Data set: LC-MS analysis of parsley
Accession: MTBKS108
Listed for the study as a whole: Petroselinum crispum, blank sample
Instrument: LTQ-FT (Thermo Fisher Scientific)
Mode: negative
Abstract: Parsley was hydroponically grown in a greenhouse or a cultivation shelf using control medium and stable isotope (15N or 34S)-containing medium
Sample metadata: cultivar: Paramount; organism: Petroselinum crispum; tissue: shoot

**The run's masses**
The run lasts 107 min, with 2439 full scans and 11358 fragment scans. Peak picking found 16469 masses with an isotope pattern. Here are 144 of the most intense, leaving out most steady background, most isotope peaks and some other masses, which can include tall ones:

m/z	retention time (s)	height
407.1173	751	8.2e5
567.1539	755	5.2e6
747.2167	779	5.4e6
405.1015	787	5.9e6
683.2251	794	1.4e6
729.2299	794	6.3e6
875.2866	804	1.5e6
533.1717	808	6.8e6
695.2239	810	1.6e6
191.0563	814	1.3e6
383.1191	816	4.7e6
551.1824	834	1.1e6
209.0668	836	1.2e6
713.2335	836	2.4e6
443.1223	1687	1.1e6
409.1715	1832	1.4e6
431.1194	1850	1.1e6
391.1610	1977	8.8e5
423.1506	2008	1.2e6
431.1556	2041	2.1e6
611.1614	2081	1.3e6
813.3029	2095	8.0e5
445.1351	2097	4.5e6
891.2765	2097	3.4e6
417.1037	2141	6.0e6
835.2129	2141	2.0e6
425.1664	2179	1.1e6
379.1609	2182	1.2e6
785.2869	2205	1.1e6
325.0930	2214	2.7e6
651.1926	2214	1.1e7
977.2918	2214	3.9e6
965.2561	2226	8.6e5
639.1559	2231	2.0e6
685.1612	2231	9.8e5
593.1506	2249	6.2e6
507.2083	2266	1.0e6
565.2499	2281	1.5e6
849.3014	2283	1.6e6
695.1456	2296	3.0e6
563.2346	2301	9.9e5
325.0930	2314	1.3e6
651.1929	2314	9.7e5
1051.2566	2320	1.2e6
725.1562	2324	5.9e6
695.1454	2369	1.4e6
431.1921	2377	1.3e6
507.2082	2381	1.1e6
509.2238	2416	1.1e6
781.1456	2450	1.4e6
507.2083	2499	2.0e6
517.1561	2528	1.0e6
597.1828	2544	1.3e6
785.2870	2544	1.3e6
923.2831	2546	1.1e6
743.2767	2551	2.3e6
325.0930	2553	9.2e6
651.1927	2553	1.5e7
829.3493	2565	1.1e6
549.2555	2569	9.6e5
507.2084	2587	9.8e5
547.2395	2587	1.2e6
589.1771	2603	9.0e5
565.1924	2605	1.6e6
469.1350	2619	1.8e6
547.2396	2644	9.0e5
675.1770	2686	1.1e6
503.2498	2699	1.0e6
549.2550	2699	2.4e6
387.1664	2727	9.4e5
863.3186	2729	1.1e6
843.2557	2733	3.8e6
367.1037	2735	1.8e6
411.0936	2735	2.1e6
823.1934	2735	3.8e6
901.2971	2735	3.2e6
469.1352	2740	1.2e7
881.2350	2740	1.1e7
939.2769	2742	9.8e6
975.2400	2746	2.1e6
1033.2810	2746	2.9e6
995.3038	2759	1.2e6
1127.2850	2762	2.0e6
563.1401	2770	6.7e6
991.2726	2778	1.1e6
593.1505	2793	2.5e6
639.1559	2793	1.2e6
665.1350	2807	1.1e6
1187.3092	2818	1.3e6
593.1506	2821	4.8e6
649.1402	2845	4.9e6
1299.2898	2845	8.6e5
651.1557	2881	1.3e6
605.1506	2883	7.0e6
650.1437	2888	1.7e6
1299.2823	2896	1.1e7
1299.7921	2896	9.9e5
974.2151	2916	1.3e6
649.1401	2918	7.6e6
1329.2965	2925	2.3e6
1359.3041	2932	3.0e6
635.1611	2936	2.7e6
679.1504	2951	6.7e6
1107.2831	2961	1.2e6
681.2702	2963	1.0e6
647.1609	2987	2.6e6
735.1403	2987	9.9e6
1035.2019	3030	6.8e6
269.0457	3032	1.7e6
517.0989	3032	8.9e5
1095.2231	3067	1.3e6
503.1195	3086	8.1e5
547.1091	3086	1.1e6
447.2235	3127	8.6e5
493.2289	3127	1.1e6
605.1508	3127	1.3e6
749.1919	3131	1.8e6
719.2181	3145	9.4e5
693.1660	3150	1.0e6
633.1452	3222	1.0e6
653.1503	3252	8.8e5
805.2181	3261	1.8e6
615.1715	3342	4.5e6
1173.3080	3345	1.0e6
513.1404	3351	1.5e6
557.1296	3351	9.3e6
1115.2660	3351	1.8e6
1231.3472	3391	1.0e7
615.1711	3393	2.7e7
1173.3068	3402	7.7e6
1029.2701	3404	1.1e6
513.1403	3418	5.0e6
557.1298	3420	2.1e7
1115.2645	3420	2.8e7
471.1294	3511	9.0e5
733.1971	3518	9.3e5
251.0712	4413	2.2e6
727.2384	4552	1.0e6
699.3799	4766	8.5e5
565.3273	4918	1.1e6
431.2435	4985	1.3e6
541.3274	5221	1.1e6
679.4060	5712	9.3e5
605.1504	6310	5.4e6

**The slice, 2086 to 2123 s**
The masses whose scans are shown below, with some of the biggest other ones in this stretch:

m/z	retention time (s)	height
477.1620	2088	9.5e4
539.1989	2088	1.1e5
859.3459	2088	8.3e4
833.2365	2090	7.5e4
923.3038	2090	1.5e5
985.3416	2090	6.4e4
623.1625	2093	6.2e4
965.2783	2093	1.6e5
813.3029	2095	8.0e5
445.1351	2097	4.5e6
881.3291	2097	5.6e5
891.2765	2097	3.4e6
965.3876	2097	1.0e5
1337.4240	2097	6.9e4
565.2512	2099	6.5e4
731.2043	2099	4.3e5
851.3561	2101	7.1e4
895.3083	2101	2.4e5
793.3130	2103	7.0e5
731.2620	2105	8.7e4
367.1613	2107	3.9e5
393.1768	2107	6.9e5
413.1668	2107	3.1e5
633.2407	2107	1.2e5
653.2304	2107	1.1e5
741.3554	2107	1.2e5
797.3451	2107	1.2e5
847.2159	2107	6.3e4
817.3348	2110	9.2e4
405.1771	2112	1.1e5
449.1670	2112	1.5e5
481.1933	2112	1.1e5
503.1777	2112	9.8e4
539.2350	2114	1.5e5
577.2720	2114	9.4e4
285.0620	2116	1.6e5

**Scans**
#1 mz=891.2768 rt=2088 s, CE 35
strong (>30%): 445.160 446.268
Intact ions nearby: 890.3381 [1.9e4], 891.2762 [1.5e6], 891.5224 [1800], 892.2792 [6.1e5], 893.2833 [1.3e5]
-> Ion formula probably C38H51O24-. This scan alone may not settle the call.
Peak formulas, by exact mass:
  446.268 C26H38O6-•
  445.160 C34H21O-

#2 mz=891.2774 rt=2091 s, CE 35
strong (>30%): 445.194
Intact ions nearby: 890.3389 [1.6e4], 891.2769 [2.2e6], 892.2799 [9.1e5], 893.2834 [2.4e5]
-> Ion formula probably C38H51O24-. This scan alone may not settle the call.
Peak formulas, by exact mass:
  445.194 C17H33O13-

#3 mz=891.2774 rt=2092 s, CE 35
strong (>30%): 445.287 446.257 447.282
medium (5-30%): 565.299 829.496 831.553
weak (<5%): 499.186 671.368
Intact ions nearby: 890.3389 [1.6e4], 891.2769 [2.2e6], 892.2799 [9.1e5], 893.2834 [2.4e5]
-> Ion formula probably C38H51O24-. This scan alone may not settle the call.

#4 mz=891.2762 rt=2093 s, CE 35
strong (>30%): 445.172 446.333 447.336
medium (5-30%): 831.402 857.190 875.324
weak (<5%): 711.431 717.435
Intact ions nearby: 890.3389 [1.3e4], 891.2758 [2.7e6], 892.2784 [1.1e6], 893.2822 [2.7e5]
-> Ion formula probably C38H51O24-. This scan alone may not settle the call.

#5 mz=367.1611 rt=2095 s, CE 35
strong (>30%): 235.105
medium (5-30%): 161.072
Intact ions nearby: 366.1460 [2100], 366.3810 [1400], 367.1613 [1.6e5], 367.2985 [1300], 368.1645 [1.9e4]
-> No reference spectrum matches. Formula candidates: C16H23N4O6- 0.18.

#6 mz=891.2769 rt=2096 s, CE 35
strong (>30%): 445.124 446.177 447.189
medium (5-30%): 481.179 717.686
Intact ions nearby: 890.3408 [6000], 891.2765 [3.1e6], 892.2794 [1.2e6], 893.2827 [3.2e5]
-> Ion formula probably C38H51O24-.
Peak formulas, by exact mass:
  481.179 C16H33O16-
  445.124 C33H17O2-

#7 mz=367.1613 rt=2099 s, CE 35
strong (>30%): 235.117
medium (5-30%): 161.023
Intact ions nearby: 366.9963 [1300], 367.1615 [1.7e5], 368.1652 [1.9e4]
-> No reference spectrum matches. Formula candidates: C16H23N4O6- 0.09.

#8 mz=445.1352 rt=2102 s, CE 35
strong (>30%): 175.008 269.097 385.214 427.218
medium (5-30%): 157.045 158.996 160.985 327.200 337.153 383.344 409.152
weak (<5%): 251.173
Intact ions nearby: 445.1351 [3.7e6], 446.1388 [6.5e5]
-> Ion formula probably C19H25O12-. This scan alone may not settle the call. Some main peaks are unassigned, so the spectrum may be mixed.

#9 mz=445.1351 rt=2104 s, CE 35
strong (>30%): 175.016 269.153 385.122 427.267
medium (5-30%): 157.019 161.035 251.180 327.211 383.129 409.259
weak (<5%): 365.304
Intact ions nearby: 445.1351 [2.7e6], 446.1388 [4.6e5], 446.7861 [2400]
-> Ion formula probably C19H25O12-. This scan alone may not settle the call. Some main peaks are unassigned, so the spectrum may be mixed.

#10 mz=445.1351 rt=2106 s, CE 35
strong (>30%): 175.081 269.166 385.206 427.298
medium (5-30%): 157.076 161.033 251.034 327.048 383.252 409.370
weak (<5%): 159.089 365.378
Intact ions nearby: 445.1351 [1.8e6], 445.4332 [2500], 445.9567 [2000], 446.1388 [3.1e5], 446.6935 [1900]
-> Ion formula probably C19H25O12-. This scan alone may not settle the call. Some main peaks are unassigned, so the spectrum may be mixed.

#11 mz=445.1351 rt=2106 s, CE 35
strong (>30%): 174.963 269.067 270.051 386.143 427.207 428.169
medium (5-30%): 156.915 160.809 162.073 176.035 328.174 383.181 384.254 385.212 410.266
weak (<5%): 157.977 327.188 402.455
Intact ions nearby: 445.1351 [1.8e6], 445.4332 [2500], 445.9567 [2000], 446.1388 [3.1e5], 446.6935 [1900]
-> Ion formula probably C19H25O12-. This scan alone may not settle the call. Some main peaks are unassigned, so the spectrum may be mixed.

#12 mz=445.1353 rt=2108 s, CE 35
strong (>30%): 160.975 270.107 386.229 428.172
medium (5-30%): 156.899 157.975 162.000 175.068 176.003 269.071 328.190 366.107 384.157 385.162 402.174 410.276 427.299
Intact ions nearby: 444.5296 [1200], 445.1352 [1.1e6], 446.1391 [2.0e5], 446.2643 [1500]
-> Ion formula probably C19H25O12-. This scan alone may not settle the call. Some main peaks are unassigned, so the spectrum may be mixed.

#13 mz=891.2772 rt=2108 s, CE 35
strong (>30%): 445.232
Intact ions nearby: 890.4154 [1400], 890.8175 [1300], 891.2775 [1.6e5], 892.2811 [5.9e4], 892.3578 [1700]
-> Ion formula probably C38H51O24-. This scan alone may not settle the call.

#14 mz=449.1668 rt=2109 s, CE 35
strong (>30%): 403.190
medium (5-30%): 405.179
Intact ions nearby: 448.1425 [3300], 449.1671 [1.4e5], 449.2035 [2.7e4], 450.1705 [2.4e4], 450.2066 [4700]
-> Ion formula probably C19H29O12-. This scan alone may not settle the call. Some main peaks are unassigned, so the spectrum may be mixed.

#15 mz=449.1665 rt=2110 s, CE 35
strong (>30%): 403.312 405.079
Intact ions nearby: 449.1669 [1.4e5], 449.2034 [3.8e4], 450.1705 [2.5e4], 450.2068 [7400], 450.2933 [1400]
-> Ion formula probably C19H29O12-. This scan alone may not settle the call. Some main peaks are unassigned, so the spectrum may be mixed.

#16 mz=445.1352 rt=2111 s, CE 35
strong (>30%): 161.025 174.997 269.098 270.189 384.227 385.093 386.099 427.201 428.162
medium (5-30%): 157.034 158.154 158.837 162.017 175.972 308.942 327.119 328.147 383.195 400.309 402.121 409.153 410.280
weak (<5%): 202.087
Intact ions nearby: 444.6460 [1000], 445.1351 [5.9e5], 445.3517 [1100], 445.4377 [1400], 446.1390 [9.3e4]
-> Ion formula probably C19H25O12-. This scan alone may not settle the call. Some main peaks are unassigned, so the spectrum may be mixed.

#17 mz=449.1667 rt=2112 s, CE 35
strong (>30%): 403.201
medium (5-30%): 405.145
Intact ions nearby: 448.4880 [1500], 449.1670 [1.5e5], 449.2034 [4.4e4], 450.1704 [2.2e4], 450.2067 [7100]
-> Ion formula probably C19H29O12-. This scan alone may not settle the call. Some main peaks are unassigned, so the spectrum may be mixed.

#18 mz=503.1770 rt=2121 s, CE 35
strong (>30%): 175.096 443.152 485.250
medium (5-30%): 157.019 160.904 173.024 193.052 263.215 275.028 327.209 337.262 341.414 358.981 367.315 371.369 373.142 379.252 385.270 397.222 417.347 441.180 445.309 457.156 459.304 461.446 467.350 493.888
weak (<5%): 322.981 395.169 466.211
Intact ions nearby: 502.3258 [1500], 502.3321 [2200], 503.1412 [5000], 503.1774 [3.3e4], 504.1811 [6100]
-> Ion formula probably C22H31O13-. This scan alone may not settle the call. Some main peaks are unassigned, so the spectrum may be mixed.

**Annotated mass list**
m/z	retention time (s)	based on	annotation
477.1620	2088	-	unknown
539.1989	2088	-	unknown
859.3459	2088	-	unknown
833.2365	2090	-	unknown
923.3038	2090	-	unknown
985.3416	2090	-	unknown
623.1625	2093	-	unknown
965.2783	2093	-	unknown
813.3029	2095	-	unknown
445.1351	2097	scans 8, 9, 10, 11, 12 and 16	tentatively C19H25O12- (the spectrum may be mixed)
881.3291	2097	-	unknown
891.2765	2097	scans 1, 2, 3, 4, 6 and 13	tentatively C38H51O24-
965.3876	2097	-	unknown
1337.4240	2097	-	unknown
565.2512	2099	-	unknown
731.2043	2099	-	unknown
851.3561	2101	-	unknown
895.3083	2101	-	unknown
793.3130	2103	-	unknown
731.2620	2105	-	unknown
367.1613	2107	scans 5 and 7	unknown
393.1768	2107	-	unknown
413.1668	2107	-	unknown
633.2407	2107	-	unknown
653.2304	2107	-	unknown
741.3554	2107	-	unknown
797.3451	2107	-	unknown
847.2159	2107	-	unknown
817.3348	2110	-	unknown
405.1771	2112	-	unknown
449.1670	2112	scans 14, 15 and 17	tentatively C19H29O12- (the spectrum may be mixed)
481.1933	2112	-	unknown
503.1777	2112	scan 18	tentatively C22H31O13- (the spectrum may be mixed)
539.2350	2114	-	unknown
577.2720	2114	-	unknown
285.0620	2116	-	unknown